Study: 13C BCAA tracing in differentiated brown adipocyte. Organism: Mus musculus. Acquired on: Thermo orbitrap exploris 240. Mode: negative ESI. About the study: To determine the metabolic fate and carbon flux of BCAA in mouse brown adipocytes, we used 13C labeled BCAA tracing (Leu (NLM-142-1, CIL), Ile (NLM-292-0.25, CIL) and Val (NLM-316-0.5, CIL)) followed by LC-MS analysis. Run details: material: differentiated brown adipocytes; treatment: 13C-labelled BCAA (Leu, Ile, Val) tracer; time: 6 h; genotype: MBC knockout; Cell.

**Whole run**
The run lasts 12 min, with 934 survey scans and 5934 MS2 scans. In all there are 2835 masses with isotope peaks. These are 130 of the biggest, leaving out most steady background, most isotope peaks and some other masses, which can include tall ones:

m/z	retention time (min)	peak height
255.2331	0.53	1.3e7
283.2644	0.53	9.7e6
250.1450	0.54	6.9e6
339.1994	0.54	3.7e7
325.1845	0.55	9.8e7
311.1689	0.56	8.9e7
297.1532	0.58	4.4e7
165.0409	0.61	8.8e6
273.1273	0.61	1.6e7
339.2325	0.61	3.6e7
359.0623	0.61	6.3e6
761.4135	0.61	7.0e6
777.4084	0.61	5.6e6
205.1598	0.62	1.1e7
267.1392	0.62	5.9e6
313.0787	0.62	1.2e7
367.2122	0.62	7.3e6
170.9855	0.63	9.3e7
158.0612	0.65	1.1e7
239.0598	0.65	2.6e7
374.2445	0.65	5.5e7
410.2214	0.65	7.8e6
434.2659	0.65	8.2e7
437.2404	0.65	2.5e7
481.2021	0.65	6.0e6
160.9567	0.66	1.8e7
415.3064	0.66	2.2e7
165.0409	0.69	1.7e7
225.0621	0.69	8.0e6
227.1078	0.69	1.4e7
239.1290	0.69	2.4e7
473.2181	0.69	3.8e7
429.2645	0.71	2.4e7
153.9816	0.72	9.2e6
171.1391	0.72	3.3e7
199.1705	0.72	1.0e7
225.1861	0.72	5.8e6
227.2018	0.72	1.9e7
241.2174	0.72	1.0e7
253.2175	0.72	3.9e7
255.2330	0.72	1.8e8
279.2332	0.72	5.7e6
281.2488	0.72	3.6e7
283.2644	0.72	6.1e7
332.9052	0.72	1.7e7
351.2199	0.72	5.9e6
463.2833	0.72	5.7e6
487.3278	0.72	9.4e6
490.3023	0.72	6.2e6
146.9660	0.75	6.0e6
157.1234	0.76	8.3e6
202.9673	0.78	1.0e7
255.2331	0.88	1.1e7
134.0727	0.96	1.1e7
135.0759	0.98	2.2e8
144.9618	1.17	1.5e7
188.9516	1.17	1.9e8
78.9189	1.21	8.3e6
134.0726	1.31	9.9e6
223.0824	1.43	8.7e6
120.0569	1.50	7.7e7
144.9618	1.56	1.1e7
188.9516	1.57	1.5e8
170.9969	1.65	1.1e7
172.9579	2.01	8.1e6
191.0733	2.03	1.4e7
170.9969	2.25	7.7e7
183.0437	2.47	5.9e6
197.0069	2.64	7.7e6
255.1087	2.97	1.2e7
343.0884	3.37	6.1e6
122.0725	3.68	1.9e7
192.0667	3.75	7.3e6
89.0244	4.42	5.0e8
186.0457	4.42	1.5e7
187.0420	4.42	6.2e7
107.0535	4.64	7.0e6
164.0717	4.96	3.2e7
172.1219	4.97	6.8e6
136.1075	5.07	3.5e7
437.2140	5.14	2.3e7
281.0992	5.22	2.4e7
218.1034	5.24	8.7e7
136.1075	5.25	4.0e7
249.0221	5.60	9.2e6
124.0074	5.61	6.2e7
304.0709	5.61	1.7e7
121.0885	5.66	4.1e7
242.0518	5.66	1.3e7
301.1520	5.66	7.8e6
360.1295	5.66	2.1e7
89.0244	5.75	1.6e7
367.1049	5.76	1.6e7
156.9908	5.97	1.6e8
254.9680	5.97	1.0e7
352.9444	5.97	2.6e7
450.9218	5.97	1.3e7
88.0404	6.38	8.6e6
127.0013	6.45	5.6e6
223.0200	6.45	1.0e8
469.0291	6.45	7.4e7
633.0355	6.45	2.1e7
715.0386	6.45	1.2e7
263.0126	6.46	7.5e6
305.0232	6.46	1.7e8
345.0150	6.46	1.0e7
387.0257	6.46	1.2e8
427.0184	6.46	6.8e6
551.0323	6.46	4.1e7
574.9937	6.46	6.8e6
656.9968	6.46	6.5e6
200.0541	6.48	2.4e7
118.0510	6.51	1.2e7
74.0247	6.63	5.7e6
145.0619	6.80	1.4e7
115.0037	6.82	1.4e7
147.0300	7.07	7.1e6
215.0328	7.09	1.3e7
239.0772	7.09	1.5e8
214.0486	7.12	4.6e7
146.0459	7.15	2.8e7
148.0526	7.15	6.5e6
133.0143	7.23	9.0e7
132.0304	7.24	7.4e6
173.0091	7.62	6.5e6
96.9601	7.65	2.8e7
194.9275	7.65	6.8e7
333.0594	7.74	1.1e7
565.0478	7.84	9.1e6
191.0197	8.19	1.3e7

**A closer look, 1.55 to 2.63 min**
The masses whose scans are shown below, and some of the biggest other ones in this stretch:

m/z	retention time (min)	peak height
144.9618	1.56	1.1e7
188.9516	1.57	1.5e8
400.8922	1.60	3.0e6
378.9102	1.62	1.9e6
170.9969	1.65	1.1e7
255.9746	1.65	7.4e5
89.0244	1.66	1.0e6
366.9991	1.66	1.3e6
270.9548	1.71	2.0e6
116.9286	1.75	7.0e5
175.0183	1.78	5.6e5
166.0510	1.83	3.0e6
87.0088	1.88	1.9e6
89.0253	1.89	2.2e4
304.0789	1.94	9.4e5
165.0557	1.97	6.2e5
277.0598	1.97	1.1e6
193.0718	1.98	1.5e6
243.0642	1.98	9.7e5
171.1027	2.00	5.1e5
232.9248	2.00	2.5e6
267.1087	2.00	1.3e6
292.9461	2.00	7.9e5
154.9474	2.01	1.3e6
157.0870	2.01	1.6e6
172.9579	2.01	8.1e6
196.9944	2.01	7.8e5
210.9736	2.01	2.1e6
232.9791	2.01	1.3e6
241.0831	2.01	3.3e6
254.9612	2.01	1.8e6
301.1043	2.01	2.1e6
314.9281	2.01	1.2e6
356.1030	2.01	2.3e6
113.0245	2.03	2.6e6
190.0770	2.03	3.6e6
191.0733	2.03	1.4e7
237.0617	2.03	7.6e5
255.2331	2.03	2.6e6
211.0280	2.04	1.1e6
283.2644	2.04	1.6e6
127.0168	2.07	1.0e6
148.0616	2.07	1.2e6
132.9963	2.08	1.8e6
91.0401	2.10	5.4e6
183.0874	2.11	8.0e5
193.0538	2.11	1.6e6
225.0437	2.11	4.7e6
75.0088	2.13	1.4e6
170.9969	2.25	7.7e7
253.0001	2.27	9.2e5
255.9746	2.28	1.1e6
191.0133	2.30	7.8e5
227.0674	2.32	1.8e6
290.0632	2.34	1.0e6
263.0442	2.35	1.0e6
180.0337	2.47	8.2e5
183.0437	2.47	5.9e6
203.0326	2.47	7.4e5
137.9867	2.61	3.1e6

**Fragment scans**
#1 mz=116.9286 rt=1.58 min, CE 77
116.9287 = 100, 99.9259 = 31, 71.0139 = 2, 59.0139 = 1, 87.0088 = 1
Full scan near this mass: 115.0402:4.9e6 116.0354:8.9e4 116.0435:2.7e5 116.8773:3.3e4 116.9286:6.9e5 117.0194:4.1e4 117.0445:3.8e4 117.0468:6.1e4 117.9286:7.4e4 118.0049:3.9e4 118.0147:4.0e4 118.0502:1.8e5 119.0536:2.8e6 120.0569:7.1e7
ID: Likely inorganic or metal-containing ion.

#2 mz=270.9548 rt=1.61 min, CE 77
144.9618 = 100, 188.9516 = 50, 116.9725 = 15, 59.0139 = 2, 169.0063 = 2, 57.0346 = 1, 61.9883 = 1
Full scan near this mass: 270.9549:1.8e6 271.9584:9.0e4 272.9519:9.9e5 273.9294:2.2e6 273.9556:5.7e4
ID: Likely inorganic or metal-containing ion.

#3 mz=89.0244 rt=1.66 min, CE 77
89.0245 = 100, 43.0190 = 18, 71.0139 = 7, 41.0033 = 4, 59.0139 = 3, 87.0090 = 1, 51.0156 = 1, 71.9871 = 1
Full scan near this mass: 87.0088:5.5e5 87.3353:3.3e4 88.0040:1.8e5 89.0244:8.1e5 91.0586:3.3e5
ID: Ion formula C3H5O3-; adduct and structure open.
Assigned peaks:
  41.0033: C2HO- loss of CH4O2
  43.0190: C2H3O- loss of CH2O2
  59.0139: C2H3O2- loss of CH2O
  71.0139: C3H3O2- loss of H2O
  89.0245: precursor

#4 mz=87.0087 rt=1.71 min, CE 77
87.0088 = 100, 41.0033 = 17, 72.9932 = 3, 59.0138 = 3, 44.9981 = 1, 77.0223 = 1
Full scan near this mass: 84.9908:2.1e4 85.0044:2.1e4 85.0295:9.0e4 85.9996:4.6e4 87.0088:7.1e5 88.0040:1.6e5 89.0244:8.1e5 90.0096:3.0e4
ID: Ion formula C3H3O3-; adduct and structure open.
Assigned peaks:
  41.0033: C2HO- loss of CH2O2
  44.9981: CHO2- loss of C2H2O
  59.0138: C2H3O2- loss of CO
  72.9932: C2HO3- loss of CH2
  87.0088: precursor

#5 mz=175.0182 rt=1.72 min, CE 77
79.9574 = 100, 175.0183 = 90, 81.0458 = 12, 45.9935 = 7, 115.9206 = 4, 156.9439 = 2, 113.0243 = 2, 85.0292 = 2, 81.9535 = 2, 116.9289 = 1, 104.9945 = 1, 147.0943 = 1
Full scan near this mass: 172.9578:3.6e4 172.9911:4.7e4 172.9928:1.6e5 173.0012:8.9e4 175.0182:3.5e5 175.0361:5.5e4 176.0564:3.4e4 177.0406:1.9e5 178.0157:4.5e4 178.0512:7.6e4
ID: Likely formula C5H8N2O3S ([M-H]-, ion C5H7N2O3S-).
Ranked candidates for C5H8N2O3S [M-H]-:
  Cc1nccn1CS(=O)(=O)O (in silico), p=0.14
  Cn1ccnc1CS(=O)(=O)O (in silico), p=0.03
  other, p=0.83
Assigned peaks:
  81.0458: C4H5N2- loss of CH2O3S
  175.0183: precursor

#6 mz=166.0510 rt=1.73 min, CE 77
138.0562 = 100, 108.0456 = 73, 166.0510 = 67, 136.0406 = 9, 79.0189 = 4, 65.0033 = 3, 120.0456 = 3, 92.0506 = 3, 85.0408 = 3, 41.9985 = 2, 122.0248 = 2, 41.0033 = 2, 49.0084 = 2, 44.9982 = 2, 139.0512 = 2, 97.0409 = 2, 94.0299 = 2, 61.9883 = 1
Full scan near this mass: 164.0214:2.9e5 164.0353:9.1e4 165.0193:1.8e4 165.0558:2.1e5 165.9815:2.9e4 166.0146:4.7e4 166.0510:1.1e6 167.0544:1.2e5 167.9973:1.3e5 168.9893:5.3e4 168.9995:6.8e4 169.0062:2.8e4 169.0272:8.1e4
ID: [M-H]-, C8H9NO3, Cc1ncc(CO)c(C=O)c1O, Pyridoxal [level 2].
Assigned peaks:
  65.0033: C4HO-
  79.0189: C5H3O- loss of C3H5NO2
  92.0506: C6H6N- loss of C2H2O3
  94.0299: C5H4NO- loss of C3H4O2
  108.0456: C6H6NO- loss of C2H2O2
  120.0456: C7H6NO- loss of CH2O2
  122.0248: C6H4NO2- loss of C2H4O
  136.0406: C7H6NO2- loss of CH2O
  138.0562: C7H8NO2- loss of CO
  166.0510: precursor

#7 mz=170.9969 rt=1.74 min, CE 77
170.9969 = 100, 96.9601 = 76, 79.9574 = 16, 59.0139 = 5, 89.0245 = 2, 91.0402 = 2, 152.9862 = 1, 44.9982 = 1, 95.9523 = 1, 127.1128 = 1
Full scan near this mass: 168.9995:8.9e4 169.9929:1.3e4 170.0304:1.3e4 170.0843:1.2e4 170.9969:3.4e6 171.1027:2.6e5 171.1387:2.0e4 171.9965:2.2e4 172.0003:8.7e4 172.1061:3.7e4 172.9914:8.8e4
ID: Ion formula C3H7O6S-; adduct and structure open.
Assigned peaks:
  59.0139: C2H3O2-
  96.9601: HO4S- loss of C3H6O2
  170.9969: precursor

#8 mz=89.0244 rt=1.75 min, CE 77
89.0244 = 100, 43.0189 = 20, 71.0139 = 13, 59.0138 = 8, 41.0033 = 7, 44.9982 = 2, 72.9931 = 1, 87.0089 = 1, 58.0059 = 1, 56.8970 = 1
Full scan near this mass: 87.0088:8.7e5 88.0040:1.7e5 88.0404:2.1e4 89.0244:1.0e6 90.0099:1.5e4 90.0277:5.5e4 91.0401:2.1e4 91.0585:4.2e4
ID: Ion formula C3H5O3-; adduct and structure open.
Assigned peaks:
  41.0033: C2HO- loss of CH4O2
  43.0189: C2H3O- loss of CH2O2
  44.9982: CHO2- loss of C2H4O
  59.0138: C2H3O2- loss of CH2O
  71.0139: C3H3O2- loss of H2O
  72.9931: C2HO3- loss of CH4
  89.0244: precursor

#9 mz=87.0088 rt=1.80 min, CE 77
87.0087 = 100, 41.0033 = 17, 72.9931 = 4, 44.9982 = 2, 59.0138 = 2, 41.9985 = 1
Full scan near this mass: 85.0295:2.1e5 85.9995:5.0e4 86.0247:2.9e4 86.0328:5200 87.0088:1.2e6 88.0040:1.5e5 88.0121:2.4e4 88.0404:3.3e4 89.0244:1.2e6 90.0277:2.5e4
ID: Ion formula C3H3O3-; adduct and structure open.
Assigned peaks:
  41.0033: C2HO- loss of CH2O2
  44.9982: CHO2- loss of C2H2O
  59.0138: C2H3O2- loss of CO
  72.9931: C2HO3- loss of CH2
  87.0087: precursor

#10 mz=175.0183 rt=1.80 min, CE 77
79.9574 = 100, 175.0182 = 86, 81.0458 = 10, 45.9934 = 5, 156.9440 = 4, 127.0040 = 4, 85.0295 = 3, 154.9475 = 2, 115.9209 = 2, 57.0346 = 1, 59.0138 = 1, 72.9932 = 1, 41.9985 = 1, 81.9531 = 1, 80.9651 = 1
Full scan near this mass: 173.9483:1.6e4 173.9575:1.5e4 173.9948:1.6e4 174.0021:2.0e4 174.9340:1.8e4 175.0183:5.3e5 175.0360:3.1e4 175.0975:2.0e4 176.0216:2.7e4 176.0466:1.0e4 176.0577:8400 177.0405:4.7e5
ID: Likely formula C5H8N2O3S ([M-H]-, ion C5H7N2O3S-).
Ranked candidates for C5H8N2O3S [M-H]-:
  Cc1nccn1CS(=O)(=O)O (in silico), p=0.14
  Cn1ccnc1CS(=O)(=O)O (in silico), p=0.03
  other, p=0.83
Assigned peaks:
  81.0458: C4H5N2- loss of CH2O3S
  175.0182: precursor

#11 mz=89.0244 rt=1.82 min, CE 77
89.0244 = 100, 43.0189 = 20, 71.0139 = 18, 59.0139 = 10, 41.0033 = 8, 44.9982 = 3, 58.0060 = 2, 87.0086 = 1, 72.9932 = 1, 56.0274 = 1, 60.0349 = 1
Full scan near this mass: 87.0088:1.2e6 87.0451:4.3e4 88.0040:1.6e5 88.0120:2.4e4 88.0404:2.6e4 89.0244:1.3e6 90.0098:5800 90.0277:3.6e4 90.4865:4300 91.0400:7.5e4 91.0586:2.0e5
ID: Ion formula C3H5O3-; adduct and structure open.
Assigned peaks:
  41.0033: C2HO- loss of CH4O2
  43.0189: C2H3O- loss of CH2O2
  44.9982: CHO2- loss of C2H4O
  59.0139: C2H3O2- loss of CH2O
  71.0139: C3H3O2- loss of H2O
  72.9932: C2HO3- loss of CH4
  89.0244: precursor

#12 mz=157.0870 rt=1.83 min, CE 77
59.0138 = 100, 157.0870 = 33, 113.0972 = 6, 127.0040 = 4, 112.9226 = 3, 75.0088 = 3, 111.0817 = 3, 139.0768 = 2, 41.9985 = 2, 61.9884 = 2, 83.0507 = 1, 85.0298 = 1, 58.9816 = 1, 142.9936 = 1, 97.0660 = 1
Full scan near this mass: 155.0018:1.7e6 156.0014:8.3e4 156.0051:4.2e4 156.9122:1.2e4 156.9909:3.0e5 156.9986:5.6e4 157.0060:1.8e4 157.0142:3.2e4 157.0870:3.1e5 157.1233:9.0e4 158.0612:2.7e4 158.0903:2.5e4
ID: Ion formula C8H13O3-; adduct and structure open.
Assigned peaks:
  59.0138: C2H3O2- loss of C6H10O
  113.0972: C7H13O- loss of CO2
  157.0870: precursor

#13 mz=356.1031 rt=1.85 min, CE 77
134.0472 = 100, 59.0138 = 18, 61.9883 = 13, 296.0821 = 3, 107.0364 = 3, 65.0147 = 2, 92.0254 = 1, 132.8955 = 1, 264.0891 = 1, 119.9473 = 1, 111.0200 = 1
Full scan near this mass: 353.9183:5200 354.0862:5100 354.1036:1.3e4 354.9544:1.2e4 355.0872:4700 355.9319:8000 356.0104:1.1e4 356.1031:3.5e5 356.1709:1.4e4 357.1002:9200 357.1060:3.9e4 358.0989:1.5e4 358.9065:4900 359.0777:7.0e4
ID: Ion formula C13H18N5O5S-; adduct and structure open.
Assigned peaks:
  59.0138: C2H3O2-
  134.0472: C5H4N5-

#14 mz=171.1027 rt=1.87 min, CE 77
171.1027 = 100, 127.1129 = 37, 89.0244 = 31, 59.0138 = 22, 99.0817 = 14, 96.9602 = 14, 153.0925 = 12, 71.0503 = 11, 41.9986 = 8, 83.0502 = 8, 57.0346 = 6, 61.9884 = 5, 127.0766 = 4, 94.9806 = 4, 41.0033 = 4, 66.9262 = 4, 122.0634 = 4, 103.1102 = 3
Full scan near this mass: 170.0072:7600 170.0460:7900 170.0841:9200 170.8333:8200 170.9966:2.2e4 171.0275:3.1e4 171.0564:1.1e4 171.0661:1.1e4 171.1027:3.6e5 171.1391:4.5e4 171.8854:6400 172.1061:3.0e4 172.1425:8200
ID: Ion formula C9H15O3-; adduct and structure open.
Assigned peaks:
  41.0033: C2HO-
  57.0346: C3H5O-
  59.0138: C2H3O2-
  71.0503: C4H7O-
  83.0502: C5H7O- loss of C4H8O2
  89.0244: C3H5O3- loss of C6H10
  99.0817: C6H11O- loss of C3H4O2
  127.0766: C7H11O2- loss of C2H4O
  127.1129: C8H15O- loss of CO2
  153.0925: C9H13O2- loss of H2O
  171.1027: precursor

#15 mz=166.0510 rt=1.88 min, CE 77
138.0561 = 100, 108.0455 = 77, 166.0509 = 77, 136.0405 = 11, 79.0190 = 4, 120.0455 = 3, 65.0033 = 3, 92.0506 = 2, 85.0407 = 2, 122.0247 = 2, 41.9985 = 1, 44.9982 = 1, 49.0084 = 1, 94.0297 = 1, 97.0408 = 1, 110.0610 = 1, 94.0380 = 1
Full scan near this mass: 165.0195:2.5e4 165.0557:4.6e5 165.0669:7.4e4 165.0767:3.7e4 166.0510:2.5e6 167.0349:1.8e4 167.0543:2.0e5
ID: Pyridoxal, C8H9NO3, [M-H]-, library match (level 2). SMILES Cc1ncc(CO)c(C=O)c1O.
Assigned peaks:
  65.0033: C4HO-
  79.0190: C5H3O- loss of C3H5NO2
  92.0506: C6H6N- loss of C2H2O3
  94.0297: C5H4NO- loss of C3H4O2
  108.0455: C6H6NO- loss of C2H2O2
  110.0610: C6H8NO- loss of C2O2
  120.0455: C7H6NO- loss of CH2O2
  122.0247: C6H4NO2- loss of C2H4O
  136.0405: C7H6NO2- loss of CH2O
  138.0561: C7H8NO2- loss of CO
  166.0509: precursor

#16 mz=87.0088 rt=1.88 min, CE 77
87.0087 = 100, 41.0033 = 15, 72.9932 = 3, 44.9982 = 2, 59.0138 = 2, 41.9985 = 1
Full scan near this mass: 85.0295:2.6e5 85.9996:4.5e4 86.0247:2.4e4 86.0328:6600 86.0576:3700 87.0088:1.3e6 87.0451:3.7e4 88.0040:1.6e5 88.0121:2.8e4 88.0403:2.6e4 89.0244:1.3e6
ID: Ion formula C3H3O3-; adduct and structure open.
Assigned peaks:
  41.0033: C2HO- loss of CH2O2
  44.9982: CHO2- loss of C2H2O
  59.0138: C2H3O2- loss of CO
  72.9932: C2HO3- loss of CH2
  87.0087: precursor

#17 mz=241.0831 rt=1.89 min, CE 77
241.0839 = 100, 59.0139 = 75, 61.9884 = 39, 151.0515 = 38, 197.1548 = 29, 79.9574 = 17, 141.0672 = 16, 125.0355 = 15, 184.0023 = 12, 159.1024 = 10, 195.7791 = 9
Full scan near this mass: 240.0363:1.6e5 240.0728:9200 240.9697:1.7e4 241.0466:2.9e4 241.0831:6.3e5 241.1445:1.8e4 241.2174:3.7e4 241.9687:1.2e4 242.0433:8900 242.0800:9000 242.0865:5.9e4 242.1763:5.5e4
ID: Ion formula C10H13N2O5-; adduct and structure open.
Assigned peaks:
  59.0139: C2H3O2-
  125.0355: C5H5N2O2-
  141.0672: C6H9N2O2-
  151.0515: C7H7N2O2- loss of C3H6O3
  241.0839: precursor

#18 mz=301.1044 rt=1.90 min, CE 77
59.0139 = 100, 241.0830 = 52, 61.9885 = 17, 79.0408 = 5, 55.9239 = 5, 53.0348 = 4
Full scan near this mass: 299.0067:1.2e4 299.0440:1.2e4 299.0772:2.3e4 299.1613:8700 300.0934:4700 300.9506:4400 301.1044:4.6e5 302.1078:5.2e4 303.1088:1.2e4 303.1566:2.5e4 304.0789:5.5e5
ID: Ion formula C12H17N2O7-; adduct and structure open.
Assigned peaks:
  59.0139: C2H3O2-
  79.0408: C2H7O3-
  241.0830: C10H13N2O5- loss of C2H4O2

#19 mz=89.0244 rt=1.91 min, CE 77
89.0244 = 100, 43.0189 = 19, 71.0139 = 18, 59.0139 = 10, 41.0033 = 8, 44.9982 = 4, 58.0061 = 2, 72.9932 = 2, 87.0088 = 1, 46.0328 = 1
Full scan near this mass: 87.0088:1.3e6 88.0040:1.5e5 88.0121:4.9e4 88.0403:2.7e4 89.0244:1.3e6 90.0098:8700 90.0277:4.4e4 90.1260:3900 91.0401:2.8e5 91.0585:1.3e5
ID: Ion formula C3H5O3-; adduct and structure open.
Assigned peaks:
  41.0033: C2HO- loss of CH4O2
  43.0189: C2H3O- loss of CH2O2
  44.9982: CHO2- loss of C2H4O
  59.0139: C2H3O2- loss of CH2O
  71.0139: C3H3O2- loss of H2O
  72.9932: C2HO3- loss of CH4
  89.0244: precursor

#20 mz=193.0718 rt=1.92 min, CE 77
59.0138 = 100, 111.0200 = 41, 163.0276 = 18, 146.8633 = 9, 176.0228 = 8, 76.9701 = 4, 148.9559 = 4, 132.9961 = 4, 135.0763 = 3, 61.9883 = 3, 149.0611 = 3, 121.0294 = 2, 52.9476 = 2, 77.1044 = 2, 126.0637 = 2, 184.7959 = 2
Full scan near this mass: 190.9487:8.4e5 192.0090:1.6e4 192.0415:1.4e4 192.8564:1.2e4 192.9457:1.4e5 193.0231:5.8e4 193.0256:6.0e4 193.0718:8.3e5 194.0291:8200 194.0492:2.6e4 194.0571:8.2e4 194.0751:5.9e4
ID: Ion formula C7H13O6-; adduct and structure open.
Assigned peaks:
  59.0138: C2H3O2-

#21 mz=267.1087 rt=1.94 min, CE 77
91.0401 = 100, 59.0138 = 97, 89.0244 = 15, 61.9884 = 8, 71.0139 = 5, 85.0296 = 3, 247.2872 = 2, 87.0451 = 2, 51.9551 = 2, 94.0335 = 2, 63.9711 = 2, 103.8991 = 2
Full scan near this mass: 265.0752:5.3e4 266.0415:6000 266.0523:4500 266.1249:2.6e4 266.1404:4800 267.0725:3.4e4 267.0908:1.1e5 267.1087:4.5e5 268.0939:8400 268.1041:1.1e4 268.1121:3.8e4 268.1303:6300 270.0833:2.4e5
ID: Tentative composition C10H19O8-.
Assigned peaks:
  59.0138: C2H3O2-
  71.0139: C3H3O2-
  89.0244: C3H5O3-
  91.0401: C3H7O3-

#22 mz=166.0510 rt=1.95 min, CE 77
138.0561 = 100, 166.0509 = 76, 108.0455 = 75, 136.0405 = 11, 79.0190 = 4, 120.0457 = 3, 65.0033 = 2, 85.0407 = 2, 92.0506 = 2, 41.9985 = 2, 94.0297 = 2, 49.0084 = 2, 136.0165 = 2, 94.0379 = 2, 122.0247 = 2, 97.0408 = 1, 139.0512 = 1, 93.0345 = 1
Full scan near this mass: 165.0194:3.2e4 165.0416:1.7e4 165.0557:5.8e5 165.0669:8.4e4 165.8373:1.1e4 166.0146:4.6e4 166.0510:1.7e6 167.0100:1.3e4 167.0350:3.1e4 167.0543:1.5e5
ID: [M-H]-, C8H9NO3, Cc1ncc(CO)c(C=O)c1O, Pyridoxal [level 2].
Assigned peaks:
  65.0033: C4HO-
  79.0190: C5H3O- loss of C3H5NO2
  92.0506: C6H6N- loss of C2H2O3
  94.0297: C5H4NO- loss of C3H4O2
  108.0455: C6H6NO- loss of C2H2O2
  120.0457: C7H6NO- loss of CH2O2
  122.0247: C6H4NO2- loss of C2H4O
  136.0405: C7H6NO2- loss of CH2O
  138.0561: C7H8NO2- loss of CO
  166.0509: precursor

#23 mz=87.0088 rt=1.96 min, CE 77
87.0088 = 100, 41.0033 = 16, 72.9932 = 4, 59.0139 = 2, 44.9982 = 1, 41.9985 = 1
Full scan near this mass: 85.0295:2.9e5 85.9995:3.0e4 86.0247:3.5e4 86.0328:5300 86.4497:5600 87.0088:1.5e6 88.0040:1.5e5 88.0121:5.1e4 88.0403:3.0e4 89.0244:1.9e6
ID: Ion formula C3H3O3-; adduct and structure open.
Assigned peaks:
  41.0033: C2HO- loss of CH2O2
  44.9982: CHO2- loss of C2H2O
  59.0139: C2H3O2- loss of CO
  72.9932: C2HO3- loss of CH2
  87.0088: precursor

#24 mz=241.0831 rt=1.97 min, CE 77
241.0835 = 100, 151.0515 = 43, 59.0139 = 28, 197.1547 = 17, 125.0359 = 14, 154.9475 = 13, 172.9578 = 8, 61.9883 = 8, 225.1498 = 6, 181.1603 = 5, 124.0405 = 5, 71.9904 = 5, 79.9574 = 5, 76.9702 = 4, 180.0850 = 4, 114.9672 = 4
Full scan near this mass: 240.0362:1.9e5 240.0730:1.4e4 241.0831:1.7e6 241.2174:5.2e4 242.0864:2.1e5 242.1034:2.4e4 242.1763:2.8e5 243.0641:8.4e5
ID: Comes out with scan 18, which has this ion among its fragments, so it may be a piece broken off in the ion source. From this scan alone: Ion formula C10H13N2O5-; adduct and structure open. Class: Pyrimidine nucleosides.
Assigned peaks:
  59.0139: C2H3O2-
  124.0405: C6H6NO2-
  125.0359: C5H5N2O2-
  151.0515: C7H7N2O2- loss of C3H6O3
  241.0835: precursor

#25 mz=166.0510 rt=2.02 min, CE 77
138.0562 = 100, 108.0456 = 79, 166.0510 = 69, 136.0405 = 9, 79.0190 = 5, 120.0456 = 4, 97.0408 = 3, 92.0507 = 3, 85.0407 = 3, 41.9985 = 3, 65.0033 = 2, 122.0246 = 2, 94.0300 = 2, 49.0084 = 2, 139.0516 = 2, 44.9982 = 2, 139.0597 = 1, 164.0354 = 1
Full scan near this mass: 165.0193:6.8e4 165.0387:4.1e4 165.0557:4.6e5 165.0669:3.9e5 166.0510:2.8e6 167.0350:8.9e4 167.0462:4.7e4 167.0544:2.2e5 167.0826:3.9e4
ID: Level 2: Pyridoxal | C8H9NO3 | [M-H]- | Cc1ncc(CO)c(C=O)c1O.
Assigned peaks:
  65.0033: C4HO-
  79.0190: C5H3O- loss of C3H5NO2
  92.0507: C6H6N- loss of C2H2O3
  94.0300: C5H4NO- loss of C3H4O2
  108.0456: C6H6NO- loss of C2H2O2
  120.0456: C7H6NO- loss of CH2O2
  122.0246: C6H4NO2- loss of C2H4O
  136.0405: C7H6NO2- loss of CH2O
  138.0562: C7H8NO2- loss of CO
  166.0510: precursor

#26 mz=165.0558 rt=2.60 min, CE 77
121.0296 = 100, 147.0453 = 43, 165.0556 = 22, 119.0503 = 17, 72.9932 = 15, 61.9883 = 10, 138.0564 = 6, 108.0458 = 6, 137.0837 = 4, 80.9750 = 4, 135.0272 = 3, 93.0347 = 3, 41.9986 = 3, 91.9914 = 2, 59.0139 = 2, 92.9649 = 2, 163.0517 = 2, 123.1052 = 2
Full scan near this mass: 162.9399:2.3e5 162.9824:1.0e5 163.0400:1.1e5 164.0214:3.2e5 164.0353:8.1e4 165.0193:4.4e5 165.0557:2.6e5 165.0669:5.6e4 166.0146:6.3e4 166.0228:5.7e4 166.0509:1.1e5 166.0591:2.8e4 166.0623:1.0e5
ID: Ion formula C9H9O3-; adduct and structure open.
Assigned peaks:
  72.9932: C2HO3- loss of C7H8
  119.0503: C8H7O- loss of CH2O2
  121.0296: C7H5O2- loss of C2H4O
  147.0453: C9H7O2- loss of H2O

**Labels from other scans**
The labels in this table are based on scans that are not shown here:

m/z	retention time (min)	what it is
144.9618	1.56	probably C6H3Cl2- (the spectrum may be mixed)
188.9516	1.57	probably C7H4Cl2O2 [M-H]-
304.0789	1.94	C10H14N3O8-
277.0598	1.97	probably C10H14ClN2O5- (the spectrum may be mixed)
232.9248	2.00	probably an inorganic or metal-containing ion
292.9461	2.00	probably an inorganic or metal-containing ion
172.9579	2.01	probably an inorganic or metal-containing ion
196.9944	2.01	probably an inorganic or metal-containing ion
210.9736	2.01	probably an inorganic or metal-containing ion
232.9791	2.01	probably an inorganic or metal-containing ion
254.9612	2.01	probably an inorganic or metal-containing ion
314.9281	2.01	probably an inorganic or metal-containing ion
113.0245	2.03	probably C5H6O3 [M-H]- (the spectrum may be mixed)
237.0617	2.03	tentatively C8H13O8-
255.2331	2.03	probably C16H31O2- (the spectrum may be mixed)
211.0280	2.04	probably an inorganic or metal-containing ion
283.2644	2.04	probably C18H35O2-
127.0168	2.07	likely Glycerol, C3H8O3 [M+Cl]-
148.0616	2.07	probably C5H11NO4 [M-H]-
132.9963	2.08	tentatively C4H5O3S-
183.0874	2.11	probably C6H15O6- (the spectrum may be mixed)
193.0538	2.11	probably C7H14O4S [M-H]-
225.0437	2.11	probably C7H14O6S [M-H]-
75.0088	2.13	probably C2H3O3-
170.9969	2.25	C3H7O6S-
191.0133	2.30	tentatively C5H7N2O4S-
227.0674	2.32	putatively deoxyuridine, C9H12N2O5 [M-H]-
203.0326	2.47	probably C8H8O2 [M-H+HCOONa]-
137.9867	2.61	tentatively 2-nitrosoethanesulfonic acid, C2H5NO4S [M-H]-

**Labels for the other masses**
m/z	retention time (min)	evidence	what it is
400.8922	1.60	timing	probably [2M+Na-2H]- of the molecule that gives 188.9516 (C7H4Cl2O2)
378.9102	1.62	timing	probably [2M-H]- of the molecule that gives 188.9516 (C7H4Cl2O2)
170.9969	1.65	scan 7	C3H7O6S-
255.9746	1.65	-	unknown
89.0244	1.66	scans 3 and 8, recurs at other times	C3H5O3- (perhaps background, or a peak's tail)
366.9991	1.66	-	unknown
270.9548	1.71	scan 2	probably an inorganic or metal-containing ion
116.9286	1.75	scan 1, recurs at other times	probably an inorganic or metal-containing ion (perhaps background, or a peak's tail)
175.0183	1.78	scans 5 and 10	probably C5H8N2O3S [M-H]-
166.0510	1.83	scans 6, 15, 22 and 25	putatively Pyridoxal, C8H9NO3 [M-H]-
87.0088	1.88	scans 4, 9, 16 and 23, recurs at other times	C3H3O3- (perhaps background, or a peak's tail)
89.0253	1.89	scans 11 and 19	C3H5O3-
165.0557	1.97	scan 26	C9H9O3-
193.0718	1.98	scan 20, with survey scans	probably an isotope peak of 191.0733, and not the ion that its scan alone suggests
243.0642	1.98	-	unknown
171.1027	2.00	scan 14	C9H15O3-
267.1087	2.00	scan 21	tentatively C10H19O8-
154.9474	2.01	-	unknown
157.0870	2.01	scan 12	C8H13O3-
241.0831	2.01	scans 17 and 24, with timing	C10H13N2O5-, probably an in-source fragment of the molecule that gives 301.1043 (C12H17N2O7-)
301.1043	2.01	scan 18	C12H17N2O7-
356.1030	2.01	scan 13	C13H18N5O5S-
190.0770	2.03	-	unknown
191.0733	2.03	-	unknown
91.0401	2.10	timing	probably [M-H]- of the molecule that gives 127.0168 (likely Glycerol)
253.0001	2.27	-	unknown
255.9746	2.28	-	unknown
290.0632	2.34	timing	probably [M+NO3]- of the molecule that gives 227.0674 (putatively deoxyuridine)
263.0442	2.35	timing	probably [M+Cl]- of the molecule that gives 227.0674 (putatively deoxyuridine)
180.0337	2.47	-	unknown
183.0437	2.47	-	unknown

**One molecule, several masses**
- At 1.57 min, 3 masses probably come from one molecule, C7H4Cl2O2: 188.9516 [M-H]-, 378.9102 [2M-H]- and 400.8922 [2M+Na-2H]-.
- At 2.07 min, 2 masses probably come from one molecule, likely Glycerol (C3H8O3): 127.0168 [M+Cl]- and 91.0401 [M-H]-.
- At 2.32 min, 3 masses probably come from one molecule, putatively deoxyuridine (C9H12N2O5): 227.0674 [M-H]-, 263.0442 [M+Cl]- and 290.0632 [M+NO3]-.